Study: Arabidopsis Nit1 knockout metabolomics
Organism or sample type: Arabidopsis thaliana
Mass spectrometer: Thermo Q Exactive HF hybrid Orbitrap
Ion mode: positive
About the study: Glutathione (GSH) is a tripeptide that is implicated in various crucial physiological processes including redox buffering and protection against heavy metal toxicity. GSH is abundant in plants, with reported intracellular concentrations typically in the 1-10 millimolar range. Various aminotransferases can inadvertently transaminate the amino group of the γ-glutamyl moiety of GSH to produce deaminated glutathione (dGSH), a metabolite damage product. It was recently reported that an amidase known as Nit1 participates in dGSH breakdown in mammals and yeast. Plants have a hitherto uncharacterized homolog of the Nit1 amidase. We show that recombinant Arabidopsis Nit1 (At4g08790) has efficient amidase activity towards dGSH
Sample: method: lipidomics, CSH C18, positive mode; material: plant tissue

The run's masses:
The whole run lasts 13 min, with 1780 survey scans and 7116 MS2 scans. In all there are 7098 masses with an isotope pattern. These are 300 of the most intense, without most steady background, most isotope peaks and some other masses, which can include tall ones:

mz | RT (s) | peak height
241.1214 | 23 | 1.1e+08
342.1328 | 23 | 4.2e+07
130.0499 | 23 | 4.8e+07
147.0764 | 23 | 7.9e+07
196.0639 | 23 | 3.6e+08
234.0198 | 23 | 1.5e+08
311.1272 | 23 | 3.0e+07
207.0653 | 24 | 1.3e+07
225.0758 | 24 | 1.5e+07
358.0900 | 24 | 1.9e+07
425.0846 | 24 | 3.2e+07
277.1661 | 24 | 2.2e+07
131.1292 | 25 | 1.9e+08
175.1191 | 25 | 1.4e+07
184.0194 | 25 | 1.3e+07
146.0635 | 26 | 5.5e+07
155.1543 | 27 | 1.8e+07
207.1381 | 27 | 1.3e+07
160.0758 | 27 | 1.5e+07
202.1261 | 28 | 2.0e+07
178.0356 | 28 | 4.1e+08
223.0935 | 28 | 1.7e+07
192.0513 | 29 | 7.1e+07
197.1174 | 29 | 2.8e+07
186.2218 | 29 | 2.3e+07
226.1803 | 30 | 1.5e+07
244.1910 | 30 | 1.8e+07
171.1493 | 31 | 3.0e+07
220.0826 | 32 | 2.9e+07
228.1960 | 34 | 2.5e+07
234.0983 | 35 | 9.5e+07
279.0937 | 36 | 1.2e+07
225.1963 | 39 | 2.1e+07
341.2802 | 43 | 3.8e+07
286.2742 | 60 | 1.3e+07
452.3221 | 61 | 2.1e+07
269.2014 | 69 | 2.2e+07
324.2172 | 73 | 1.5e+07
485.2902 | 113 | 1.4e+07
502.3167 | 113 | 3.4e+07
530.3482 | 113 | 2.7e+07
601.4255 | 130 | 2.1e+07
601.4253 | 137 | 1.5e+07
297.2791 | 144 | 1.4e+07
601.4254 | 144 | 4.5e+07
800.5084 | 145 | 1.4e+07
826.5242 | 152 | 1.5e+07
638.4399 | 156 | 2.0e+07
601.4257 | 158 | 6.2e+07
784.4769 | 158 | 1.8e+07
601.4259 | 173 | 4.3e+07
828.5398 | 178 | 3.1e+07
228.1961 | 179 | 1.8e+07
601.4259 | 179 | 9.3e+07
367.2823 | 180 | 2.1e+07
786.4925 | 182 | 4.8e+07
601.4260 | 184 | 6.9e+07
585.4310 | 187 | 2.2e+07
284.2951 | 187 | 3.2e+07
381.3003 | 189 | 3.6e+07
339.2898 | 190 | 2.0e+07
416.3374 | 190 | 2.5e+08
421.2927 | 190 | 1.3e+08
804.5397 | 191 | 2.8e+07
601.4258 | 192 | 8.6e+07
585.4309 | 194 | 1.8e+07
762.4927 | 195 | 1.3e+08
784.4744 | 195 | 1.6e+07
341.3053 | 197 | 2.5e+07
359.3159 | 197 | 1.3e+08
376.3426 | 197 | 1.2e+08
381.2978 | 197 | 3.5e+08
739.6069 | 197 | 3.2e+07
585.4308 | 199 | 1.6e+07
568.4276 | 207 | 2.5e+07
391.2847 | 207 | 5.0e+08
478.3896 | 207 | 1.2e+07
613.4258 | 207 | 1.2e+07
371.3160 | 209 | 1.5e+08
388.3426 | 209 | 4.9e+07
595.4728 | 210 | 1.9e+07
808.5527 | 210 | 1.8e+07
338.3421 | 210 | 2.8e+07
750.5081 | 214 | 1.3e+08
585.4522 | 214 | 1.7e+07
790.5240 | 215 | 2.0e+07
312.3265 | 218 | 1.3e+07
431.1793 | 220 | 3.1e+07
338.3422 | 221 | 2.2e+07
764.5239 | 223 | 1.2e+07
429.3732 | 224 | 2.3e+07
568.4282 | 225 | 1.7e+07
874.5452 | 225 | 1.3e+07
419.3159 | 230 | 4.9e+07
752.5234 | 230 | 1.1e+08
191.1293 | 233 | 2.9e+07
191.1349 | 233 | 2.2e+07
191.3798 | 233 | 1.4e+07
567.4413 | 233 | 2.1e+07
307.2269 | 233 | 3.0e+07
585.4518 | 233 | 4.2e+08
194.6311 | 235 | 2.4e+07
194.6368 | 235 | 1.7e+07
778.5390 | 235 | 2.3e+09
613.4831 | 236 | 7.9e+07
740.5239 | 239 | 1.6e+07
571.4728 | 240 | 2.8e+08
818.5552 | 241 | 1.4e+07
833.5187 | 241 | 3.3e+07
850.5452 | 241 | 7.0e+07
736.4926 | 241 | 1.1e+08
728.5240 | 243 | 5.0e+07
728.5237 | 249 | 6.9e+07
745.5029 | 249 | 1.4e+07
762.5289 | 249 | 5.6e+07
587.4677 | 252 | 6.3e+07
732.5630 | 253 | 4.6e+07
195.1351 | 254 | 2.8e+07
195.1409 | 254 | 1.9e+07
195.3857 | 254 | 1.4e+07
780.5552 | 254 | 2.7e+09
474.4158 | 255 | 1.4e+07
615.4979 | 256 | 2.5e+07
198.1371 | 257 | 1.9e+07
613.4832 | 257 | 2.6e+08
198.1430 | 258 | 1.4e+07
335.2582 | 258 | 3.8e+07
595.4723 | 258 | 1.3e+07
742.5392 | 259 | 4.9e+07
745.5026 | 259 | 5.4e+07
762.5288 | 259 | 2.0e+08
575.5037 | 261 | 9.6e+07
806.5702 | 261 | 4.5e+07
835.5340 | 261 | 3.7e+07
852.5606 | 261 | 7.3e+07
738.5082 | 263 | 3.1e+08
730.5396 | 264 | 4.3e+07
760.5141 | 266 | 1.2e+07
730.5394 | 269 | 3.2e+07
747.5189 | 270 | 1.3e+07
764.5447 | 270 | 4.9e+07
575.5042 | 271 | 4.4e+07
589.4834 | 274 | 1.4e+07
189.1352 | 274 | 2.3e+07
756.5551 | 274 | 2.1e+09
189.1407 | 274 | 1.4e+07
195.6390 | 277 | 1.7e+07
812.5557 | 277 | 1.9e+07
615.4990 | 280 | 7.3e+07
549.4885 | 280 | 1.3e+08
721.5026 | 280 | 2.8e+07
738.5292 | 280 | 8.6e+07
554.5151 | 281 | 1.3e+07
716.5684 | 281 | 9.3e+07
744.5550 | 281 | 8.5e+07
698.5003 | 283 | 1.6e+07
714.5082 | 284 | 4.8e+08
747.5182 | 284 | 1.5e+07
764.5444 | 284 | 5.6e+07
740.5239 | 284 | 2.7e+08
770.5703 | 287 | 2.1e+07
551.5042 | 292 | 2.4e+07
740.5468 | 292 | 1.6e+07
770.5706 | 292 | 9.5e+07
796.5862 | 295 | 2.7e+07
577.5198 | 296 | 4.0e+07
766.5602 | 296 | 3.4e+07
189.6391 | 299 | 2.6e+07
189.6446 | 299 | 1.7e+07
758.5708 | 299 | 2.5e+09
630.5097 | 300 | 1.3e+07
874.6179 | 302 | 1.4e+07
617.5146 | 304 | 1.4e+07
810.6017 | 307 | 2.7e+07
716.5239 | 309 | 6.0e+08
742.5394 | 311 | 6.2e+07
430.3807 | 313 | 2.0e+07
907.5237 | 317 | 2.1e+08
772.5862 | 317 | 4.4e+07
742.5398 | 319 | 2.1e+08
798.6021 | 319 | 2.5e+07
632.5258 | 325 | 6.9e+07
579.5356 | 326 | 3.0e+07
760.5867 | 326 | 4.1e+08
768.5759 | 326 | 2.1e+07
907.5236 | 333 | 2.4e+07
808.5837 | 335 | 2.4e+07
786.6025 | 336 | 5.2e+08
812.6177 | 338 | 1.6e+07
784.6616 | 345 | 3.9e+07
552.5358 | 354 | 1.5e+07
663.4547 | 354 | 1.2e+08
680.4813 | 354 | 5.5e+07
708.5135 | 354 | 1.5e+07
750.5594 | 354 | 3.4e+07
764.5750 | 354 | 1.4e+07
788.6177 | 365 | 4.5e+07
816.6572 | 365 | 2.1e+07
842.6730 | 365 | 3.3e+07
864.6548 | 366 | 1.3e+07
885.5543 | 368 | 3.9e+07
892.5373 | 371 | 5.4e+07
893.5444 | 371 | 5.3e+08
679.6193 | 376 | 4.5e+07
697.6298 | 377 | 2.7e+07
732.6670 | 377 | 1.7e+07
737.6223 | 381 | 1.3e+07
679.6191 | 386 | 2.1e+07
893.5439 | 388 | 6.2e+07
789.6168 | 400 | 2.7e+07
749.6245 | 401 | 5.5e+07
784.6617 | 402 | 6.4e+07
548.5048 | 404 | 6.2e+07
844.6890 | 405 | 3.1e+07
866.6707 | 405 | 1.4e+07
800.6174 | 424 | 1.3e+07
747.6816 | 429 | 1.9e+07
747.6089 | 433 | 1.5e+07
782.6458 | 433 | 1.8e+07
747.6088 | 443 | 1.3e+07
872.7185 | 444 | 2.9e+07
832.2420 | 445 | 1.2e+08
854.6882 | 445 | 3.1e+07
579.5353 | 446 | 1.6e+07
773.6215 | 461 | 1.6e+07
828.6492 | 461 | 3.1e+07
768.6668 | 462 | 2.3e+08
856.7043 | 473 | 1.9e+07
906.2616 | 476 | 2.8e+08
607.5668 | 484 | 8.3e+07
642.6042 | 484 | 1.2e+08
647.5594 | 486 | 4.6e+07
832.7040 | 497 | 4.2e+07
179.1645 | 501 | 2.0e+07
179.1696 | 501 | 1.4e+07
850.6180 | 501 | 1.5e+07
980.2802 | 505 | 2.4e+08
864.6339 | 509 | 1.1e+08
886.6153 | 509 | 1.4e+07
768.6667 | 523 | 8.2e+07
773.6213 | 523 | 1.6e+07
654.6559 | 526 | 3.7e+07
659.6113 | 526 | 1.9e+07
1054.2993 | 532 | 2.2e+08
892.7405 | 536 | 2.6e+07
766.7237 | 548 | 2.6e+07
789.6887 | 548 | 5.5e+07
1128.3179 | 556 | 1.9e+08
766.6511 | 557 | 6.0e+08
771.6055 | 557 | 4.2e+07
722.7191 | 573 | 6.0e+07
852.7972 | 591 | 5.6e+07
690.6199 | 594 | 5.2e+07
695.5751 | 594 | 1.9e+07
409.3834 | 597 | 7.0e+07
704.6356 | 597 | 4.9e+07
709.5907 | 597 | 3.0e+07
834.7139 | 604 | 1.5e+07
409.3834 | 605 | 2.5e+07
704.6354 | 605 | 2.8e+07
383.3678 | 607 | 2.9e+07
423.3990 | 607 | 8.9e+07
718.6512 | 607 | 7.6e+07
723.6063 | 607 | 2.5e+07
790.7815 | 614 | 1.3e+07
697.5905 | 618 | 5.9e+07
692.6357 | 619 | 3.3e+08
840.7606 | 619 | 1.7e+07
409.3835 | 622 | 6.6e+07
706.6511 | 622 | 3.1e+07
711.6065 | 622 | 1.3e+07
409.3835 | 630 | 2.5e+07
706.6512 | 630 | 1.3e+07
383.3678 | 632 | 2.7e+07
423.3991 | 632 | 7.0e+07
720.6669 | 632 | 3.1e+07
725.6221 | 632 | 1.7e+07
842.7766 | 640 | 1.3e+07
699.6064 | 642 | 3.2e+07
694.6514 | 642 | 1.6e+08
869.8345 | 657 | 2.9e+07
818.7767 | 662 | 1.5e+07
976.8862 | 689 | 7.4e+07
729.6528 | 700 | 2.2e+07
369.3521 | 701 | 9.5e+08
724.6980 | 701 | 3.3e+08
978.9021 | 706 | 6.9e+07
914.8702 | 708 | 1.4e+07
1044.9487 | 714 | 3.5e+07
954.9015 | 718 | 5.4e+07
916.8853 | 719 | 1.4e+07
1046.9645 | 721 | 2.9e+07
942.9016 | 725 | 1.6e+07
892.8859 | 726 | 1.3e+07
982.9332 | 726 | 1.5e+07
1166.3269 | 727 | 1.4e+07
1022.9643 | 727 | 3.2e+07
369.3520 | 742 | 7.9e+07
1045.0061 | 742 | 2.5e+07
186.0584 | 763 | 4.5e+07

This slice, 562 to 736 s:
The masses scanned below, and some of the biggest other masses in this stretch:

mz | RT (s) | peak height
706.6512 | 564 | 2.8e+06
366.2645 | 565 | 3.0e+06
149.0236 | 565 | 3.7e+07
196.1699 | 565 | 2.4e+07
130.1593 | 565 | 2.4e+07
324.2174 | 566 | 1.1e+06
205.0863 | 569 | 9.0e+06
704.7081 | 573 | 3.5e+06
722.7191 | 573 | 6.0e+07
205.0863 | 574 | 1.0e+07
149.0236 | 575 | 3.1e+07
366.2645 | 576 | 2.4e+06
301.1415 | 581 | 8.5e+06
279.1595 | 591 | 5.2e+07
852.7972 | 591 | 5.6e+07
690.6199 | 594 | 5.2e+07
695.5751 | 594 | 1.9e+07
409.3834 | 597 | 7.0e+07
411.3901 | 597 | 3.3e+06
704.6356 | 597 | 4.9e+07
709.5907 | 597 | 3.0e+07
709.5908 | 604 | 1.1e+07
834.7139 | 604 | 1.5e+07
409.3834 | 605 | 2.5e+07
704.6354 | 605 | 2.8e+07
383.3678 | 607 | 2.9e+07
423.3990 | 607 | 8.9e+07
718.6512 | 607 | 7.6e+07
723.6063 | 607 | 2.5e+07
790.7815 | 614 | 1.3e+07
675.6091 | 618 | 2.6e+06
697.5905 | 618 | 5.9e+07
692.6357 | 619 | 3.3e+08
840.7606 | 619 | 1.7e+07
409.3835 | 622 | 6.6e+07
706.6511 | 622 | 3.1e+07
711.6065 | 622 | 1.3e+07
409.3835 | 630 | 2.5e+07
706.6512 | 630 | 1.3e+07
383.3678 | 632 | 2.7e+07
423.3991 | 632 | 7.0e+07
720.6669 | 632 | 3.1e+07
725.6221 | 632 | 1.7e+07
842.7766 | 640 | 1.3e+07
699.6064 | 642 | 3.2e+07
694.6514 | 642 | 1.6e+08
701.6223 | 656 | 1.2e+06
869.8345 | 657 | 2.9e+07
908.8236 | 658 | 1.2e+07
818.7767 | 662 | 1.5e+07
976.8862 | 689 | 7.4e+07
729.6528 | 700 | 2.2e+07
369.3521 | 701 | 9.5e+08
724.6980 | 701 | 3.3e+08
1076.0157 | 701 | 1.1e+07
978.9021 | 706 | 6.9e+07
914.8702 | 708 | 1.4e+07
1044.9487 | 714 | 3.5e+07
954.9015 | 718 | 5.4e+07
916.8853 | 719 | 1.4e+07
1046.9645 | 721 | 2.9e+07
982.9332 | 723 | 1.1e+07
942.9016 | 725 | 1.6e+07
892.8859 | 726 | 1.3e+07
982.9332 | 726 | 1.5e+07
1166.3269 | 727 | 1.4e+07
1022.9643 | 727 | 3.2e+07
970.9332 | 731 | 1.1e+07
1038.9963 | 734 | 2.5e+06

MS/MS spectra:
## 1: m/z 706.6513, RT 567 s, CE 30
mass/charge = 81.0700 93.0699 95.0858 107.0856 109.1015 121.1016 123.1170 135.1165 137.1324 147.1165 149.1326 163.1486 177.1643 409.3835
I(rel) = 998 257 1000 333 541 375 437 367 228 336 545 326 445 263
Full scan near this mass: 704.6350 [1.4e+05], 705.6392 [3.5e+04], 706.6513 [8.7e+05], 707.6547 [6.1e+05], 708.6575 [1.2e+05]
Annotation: Ion C48H84NO2+, likely [M+NH4]+ of C48H80O2; structure open. Confidence 0.88. Likely class: Steroids and steroid derivatives.
Annotated peaks: 409.3835 C30H49+; 177.1643 C13H21+; 163.1486 C12H19+; 149.1326 C11H17+; 147.1165 C11H15+; 137.1324 C10H17+; 135.1165 C10H15+; 123.1170 C9H15+; 109.1015 C8H13+; 107.0856 C8H11+; 95.0858 C7H11+; 93.0699 C7H9+; 81.0700 C6H9+

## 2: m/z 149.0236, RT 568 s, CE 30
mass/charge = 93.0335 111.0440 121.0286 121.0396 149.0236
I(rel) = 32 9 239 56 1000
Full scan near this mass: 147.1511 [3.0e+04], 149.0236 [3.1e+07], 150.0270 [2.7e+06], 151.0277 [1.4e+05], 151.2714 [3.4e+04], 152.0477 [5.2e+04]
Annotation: The ion is C8H5O3+. Confidence 1.00.
Annotated peaks: 149.0236 C8H5O3+ precursor; 121.0286 C7H5O2+ (CO lost); 93.0335 C6H5O+ (C2O2 lost)

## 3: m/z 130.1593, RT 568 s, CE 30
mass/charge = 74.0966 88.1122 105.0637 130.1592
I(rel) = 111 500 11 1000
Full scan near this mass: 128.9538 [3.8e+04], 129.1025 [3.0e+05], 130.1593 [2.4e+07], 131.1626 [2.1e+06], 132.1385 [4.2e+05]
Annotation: The ion is C8H20N+. Confidence 1.00. Likely class: Organonitrogen compounds.
Annotated peaks: 130.1592 C8H20N+ precursor; 88.1122 C5H14N+ (C3H6 lost); 74.0966 C4H12N+ (C4H8 lost)

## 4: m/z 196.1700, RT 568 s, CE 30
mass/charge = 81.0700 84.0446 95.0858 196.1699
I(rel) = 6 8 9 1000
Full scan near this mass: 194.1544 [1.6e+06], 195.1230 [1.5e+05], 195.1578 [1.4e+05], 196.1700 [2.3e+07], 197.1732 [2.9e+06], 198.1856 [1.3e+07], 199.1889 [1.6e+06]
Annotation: The ion is C12H22NO+. Confidence 1.00.
Annotated peaks: 196.1699 C12H22NO+ precursor; 95.0858 C7H11+; 84.0446 C4H6NO+; 81.0700 C6H9+

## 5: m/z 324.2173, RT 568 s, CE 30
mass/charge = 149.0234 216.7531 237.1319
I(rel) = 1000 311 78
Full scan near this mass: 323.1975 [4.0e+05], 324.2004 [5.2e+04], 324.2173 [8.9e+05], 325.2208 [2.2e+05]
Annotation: The ion is C18H30NO4+. Confidence 0.92. Likely class: Benzene and substituted derivatives.
Annotated peaks: 149.0234 C8H5O3+

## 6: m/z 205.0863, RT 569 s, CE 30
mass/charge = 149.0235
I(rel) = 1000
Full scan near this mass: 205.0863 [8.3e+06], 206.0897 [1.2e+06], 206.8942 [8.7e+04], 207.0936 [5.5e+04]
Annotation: The ion is C12H13O3+. Confidence 0.97.
Annotated peaks: 149.0235 C8H5O3+ (C4H8 lost)
Chance of each structure: 0.07 4-acetyl-2-prop-2-enoxybenzaldehyde, C=CCOc1cc(C(C)=O)ccc1C=O as [M+H]+; 0.04 Monobutyl phthalate, CCCCOC(=O)c1ccccc1C(=O)O as [M+H-H2O]+; 0.89 not listed

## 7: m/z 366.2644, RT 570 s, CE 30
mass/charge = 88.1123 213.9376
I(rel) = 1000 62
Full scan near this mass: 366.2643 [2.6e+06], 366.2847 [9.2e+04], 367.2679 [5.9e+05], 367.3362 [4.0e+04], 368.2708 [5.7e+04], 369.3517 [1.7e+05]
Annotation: The ion is C21H36NO4+. Confidence 0.92.
Annotated peaks: 88.1123 C5H14N+
Chance of each structure for C21H32O4 [M+NH4]+: 0.11 CC(=O)C1(O)CCC2C3CCC4CC(O)CCC4(C)C3C(=O)CC21C; 0.89 not listed

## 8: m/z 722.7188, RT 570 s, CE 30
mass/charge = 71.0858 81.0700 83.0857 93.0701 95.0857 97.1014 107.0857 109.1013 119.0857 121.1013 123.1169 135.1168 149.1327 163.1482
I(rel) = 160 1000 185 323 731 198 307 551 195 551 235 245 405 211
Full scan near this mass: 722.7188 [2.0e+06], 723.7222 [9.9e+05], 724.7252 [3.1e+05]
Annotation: Ion C50H92NO+; neutral C50H88O, RDBE 7; structure open.
Annotated peaks: 163.1482 C12H19+; 149.1327 C11H17+; 135.1168 C10H15+; 123.1169 C9H15+; 119.0857 C9H11+; 109.1013 C8H13+; 107.0857 C8H11+; 97.1014 C7H13+; 95.0857 C7H11+; 93.0701 C7H9+; 83.0857 C6H11+; 81.0700 C6H9+; 71.0858 C5H11+

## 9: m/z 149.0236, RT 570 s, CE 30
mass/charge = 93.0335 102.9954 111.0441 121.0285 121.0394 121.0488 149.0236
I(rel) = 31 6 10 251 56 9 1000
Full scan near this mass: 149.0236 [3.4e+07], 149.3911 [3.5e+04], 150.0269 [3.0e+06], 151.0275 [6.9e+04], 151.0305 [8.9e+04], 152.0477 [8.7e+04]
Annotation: The ion is C8H5O3+. Confidence 1.00.
Annotated peaks: 149.0236 C8H5O3+ precursor; 121.0285 C7H5O2+ (CO lost); 93.0335 C6H5O+ (C2O2 lost)

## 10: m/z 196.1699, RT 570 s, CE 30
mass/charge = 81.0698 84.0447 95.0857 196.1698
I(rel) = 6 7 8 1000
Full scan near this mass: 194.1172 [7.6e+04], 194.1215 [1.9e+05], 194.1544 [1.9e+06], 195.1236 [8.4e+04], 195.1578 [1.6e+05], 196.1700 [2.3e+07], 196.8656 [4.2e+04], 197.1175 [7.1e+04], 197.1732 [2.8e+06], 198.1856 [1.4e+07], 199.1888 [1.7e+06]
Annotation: The ion is C12H22NO+. Confidence 1.00.
Annotated peaks: 196.1698 C12H22NO+ precursor; 95.0857 C7H11+; 84.0447 C4H6NO+; 81.0698 C6H9+

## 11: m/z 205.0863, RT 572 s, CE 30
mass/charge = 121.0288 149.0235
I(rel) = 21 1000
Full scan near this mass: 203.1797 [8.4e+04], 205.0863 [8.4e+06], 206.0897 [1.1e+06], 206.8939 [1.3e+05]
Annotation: The ion is C12H13O3+. Confidence 0.96.
Annotated peaks: 149.0235 C8H5O3+ (C4H8 lost)

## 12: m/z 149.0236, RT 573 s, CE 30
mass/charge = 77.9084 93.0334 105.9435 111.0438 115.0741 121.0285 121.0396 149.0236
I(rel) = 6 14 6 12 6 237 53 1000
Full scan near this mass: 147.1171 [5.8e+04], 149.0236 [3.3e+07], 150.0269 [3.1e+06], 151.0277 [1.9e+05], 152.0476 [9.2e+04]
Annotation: The ion is C8H5O3+. Confidence 1.00.
Annotated peaks: 149.0236 C8H5O3+ precursor; 121.0285 C7H5O2+ (CO lost); 93.0334 C6H5O+ (C2O2 lost)

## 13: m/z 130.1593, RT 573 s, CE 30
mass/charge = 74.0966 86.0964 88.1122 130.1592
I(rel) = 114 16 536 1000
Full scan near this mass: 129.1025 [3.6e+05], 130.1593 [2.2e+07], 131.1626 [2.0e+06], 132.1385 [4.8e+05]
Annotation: The ion is C8H20N+. Confidence 1.00. Likely class: Organonitrogen compounds.
Annotated peaks: 130.1592 C8H20N+ precursor; 88.1122 C5H14N+ (C3H6 lost); 74.0966 C4H12N+ (C4H8 lost)

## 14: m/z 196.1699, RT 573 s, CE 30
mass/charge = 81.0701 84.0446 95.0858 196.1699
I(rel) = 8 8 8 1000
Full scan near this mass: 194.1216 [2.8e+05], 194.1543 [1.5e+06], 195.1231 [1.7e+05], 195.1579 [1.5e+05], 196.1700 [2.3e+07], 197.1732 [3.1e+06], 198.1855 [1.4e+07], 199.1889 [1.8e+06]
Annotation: The ion is C12H22NO+. Confidence 1.00.
Annotated peaks: 196.1699 C12H22NO+ precursor; 95.0858 C7H11+; 84.0446 C4H6NO+; 81.0701 C6H9+

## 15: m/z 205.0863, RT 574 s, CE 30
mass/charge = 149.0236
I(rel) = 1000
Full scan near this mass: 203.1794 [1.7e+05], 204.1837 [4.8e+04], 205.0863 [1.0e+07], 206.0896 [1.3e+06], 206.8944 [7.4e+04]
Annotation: The ion is C12H13O3+. Confidence 0.96.
Annotated peaks: 149.0236 C8H5O3+ (C4H8 lost)

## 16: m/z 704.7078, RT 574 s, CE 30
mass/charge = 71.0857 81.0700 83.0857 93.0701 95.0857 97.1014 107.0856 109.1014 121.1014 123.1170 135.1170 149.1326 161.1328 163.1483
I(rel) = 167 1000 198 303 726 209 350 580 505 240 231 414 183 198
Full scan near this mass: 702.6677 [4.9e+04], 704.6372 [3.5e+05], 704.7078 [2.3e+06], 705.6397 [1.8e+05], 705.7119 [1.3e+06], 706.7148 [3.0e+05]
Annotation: Level 4: C50H86 | [M+NH4]+.
Annotated peaks: 163.1483 C12H19+; 161.1328 C12H17+; 149.1326 C11H17+; 135.1170 C10H15+; 123.1170 C9H15+; 109.1014 C8H13+; 107.0856 C8H11+; 97.1014 C7H13+; 95.0857 C7H11+; 93.0701 C7H9+; 83.0857 C6H11+; 81.0700 C6H9+; 71.0857 C5H11+

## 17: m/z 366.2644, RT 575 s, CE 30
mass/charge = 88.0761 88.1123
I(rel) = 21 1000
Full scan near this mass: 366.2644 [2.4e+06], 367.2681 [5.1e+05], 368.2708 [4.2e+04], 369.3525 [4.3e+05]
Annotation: Tentative composition C21H36NO4+. Confidence 0.74.
Annotated peaks: 88.1123 C5H14N+

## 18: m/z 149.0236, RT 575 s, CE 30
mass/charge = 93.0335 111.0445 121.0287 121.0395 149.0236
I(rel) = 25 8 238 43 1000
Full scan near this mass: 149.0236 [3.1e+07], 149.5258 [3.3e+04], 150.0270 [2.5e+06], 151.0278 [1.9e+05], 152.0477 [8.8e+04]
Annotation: The ion is C8H5O3+. Confidence 1.00.
Annotated peaks: 149.0236 C8H5O3+ precursor; 121.0287 C7H5O2+ (CO lost); 93.0335 C6H5O+ (C2O2 lost)

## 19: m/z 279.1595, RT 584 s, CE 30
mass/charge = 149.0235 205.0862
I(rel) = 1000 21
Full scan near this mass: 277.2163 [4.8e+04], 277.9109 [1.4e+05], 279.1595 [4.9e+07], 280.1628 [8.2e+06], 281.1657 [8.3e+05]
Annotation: [M+H]+ of C16H22O4; a weak lead is Dibutyl phthalate, CCCCOC(=O)c1ccccc1C(=O)OCCCC or something close to it. Confidence 0.64. Likely class: Benzene and substituted derivatives.
Annotated peaks: 149.0235 C8H5O3+
Chance of each structure for C16H22O4 [M+H]+: 0.48 Dibutyl phthalate, CCCCOC(=O)c1ccccc1C(=O)OCCCC; 0.07 Diisobutyl phthalate, CC(C)COC(=O)c1ccccc1C(=O)OCC(C)C; 0.05 Octyl hydrogen phthalate, CCCCCCCCOC(=O)c1ccccc1C(=O)O; 0.04 MEHP, CCCCC(CC)COC(=O)c1ccccc1C(=O)O; 0.36 not listed

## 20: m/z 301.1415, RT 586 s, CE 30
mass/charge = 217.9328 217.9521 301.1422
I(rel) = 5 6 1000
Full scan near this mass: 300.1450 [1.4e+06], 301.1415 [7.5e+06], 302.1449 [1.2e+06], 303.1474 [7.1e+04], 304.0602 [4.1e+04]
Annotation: Tentative composition C16H22NaO4+. This scan alone may not settle the call.

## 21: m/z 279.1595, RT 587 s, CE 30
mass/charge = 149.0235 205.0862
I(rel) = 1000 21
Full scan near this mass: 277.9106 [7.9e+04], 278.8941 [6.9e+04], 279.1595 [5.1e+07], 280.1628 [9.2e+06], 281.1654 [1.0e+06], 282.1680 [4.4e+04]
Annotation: [M+H]+ of C16H22O4; a weak lead is Dibutyl phthalate, CCCCOC(=O)c1ccccc1C(=O)OCCCC or something close to it. Confidence 0.63. Likely class: Benzene and substituted derivatives.
Annotated peaks: 149.0235 C8H5O3+
Chance of each structure for C16H22O4 [M+H]+: 0.48 Dibutyl phthalate, CCCCOC(=O)c1ccccc1C(=O)OCCCC; 0.08 Diisobutyl phthalate, CC(C)COC(=O)c1ccccc1C(=O)OCC(C)C; 0.05 Octyl hydrogen phthalate, CCCCCCCCOC(=O)c1ccccc1C(=O)O; 0.04 MEHP, CCCCC(CC)COC(=O)c1ccccc1C(=O)O; 0.35 not listed

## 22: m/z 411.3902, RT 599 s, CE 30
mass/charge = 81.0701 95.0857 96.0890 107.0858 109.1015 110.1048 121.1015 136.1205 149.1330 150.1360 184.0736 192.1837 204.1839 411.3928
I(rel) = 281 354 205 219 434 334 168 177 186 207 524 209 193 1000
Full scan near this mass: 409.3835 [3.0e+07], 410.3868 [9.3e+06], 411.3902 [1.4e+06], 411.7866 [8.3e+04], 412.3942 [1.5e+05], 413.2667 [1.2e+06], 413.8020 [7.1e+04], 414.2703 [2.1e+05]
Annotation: Small ions: 149.1330 C11H17+, 109.1015 C8H13+, 107.0858 C8H11+, 95.0857 C7H11+, 81.0701 C6H9+.

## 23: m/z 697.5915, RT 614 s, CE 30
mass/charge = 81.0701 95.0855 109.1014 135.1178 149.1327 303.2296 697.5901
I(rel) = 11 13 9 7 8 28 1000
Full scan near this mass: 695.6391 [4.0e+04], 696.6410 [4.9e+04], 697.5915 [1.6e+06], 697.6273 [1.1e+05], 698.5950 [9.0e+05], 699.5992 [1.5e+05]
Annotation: Probably CE 20:3, C47H78O2, as [M+Na]+. Another ion of the same compound would help confirm this. Confidence 0.80.
Annotated peaks: 697.5901 C47H78NaO2+ precursor; 303.2296 C18H32NaO2+; 149.1327 C11H17+; 135.1178 C10H15+; 109.1014 C8H13+; 95.0855 C7H11+; 81.0701 C6H9+

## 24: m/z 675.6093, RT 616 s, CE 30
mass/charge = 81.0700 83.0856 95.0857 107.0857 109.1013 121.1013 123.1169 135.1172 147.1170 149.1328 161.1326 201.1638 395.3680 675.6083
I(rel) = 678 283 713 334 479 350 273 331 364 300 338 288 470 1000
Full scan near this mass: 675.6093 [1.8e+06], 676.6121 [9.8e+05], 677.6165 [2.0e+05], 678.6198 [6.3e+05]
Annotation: Appears at about the same time as scan 23, and the two masses fit one molecule, C47H78O2, as [M+Na]+ there and [M+H]+ here. So this ion is probably C47H79O2+.
Annotated peaks: 675.6083 C47H79O2+ precursor; 395.3680 C29H47+; 201.1638 C15H21+; 161.1326 C12H17+; 149.1328 C11H17+; 147.1170 C11H15+; 135.1172 C10H15+; 123.1169 C9H15+; 109.1013 C8H13+; 107.0857 C8H11+; 95.0857 C7H11+; 83.0856 C6H11+; 81.0700 C6H9+

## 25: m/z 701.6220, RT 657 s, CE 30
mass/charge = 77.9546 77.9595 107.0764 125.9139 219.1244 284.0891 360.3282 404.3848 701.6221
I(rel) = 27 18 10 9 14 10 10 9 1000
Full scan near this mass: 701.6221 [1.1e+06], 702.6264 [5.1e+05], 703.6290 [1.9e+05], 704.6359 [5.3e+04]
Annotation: The ion is C47H82NaO2+. Another ion of the same compound would help confirm this.

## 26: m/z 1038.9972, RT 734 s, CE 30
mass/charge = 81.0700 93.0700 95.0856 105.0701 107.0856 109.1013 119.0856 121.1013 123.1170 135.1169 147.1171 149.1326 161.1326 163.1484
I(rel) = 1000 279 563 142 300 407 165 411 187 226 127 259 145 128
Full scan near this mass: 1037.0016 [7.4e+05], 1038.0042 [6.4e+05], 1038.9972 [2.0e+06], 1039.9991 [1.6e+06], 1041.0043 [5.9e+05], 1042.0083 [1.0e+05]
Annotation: Small ions: 163.1484 C12H19+, 161.1326 C12H17+, 149.1326 C11H17+, 147.1171 C11H15+, 135.1169 C10H15+, 123.1170 C9H15+, 119.0856 C9H11+, 109.1013 C8H13+, 107.0856 C8H11+, 105.0701 C8H9+, 95.0856 C7H11+, 93.0700 C7H9+, 81.0700 C6H9+.

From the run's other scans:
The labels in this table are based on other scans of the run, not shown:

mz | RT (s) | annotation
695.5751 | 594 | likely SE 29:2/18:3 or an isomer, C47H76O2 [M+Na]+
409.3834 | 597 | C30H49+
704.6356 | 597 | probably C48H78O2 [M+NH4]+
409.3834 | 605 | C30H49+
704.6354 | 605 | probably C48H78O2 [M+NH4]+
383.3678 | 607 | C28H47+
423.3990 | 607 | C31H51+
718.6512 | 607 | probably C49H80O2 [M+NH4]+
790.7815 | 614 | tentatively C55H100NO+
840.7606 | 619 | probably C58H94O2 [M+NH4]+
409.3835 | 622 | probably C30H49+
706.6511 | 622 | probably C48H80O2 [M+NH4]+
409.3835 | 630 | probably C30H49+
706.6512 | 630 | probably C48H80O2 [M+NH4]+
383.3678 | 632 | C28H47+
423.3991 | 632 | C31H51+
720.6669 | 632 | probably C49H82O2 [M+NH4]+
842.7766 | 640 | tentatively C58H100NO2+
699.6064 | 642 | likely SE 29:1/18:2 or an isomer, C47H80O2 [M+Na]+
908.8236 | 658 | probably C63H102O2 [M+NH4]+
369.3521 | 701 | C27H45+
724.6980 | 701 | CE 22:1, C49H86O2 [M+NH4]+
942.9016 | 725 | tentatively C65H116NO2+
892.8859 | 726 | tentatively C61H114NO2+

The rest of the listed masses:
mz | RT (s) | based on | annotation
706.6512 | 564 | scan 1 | probably C48H80O2 [M+NH4]+
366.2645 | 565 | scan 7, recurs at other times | C21H36NO4+ (perhaps background, or a peak's tail)
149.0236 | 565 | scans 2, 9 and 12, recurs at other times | C8H5O3+ (perhaps background, or a peak's tail)
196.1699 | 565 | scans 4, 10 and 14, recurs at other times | C12H22NO+ (perhaps background, or a peak's tail)
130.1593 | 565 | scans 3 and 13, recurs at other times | C8H20N+ (perhaps background, or a peak's tail)
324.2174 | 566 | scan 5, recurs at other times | C18H30NO4+ (perhaps background, or a peak's tail)
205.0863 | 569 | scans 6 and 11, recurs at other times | C12H13O3+ (perhaps background, or a peak's tail)
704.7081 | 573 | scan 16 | probably C50H86 [M+NH4]+
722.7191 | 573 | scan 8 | C50H92NO+
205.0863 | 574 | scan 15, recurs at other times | C12H13O3+ (perhaps background, or a peak's tail)
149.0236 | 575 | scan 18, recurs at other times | C8H5O3+ (perhaps background, or a peak's tail)
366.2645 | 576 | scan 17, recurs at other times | tentatively C21H36NO4+ (perhaps background, or a peak's tail)
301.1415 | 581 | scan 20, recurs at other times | tentatively C16H22NaO4+ (perhaps background, or a peak's tail)
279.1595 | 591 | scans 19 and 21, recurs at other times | tentatively Dibutyl phthalate or an isomer, C16H22O4 [M+H]+, usually a lab contaminant (perhaps background, or a peak's tail)
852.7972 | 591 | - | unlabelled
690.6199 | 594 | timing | probably [M+NH4]+ of the molecule that gives 695.5751 (likely SE 29:2/18:3 or an isomer)
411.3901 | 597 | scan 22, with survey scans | probably an isotope peak of 409.3834
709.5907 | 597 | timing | probably [M+Na]+ of the molecule that gives 704.6356 (C48H78O2)
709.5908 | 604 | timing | probably [M+Na]+ of the molecule that gives 704.6354 (C48H78O2)
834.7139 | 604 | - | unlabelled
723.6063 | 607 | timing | probably [M+Na]+ of the molecule that gives 718.6512 (C49H80O2)
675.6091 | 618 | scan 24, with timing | probably [M+H]+ of the molecule that gives 697.5905 (likely CE 20:3)
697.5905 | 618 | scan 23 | likely CE 20:3, C47H78O2 [M+Na]+
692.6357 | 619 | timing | probably [M+NH4]+ of the molecule that gives 697.5905 (likely CE 20:3)
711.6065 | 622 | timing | probably [M+Na]+ of the molecule that gives 706.6511 (C48H80O2)
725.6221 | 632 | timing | probably [M+Na]+ of the molecule that gives 720.6669 (C49H82O2)
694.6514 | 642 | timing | probably [M+NH4]+ of the molecule that gives 699.6064 (likely SE 29:1/18:2 or an isomer)
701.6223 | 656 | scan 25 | probably C47H82NaO2+
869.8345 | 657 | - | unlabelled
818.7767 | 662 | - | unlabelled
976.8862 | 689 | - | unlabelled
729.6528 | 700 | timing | probably [M+Na]+ of the molecule that gives 724.6980 (CE 22:1)
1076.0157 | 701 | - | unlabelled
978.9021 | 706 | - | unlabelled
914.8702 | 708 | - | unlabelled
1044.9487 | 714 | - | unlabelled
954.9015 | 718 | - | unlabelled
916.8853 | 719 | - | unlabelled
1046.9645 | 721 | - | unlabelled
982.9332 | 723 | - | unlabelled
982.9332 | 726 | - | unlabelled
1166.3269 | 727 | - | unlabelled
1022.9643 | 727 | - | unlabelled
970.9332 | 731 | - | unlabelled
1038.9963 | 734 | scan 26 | unlabelled

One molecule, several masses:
- At 594 s, 2 masses probably come from one molecule, likely SE 29:2/18:3 or an isomer (C47H76O2): 695.5751 [M+Na]+ and 690.6199 [M+NH4]+.
- At 597 s, 2 masses probably come from one molecule, C48H78O2: 704.6356 [M+NH4]+ and 709.5907 [M+Na]+.
- At 605 s, 2 masses probably come from one molecule, C48H78O2: 704.6354 [M+NH4]+ and 709.5908 [M+Na]+.
- At 607 s, 2 masses probably come from one molecule, C49H80O2: 718.6512 [M+NH4]+ and 723.6063 [M+Na]+.
- At 618 s, 3 masses probably come from one molecule, likely CE 20:3 (C47H78O2): 697.5905 [M+Na]+, 675.6091 [M+H]+ and 692.6357 [M+NH4]+.
- At 622 s, 2 masses probably come from one molecule, C48H80O2: 706.6511 [M+NH4]+ and 711.6065 [M+Na]+.
- At 632 s, 2 masses probably come from one molecule, C49H82O2: 720.6669 [M+NH4]+ and 725.6221 [M+Na]+.
- At 642 s, 2 masses probably come from one molecule, likely SE 29:1/18:2 or an isomer (C47H80O2): 699.6064 [M+Na]+ and 694.6514 [M+NH4]+.
- At 701 s, 2 masses probably come from one molecule, CE 22:1 (C49H86O2): 724.6980 [M+NH4]+ and 729.6528 [M+Na]+.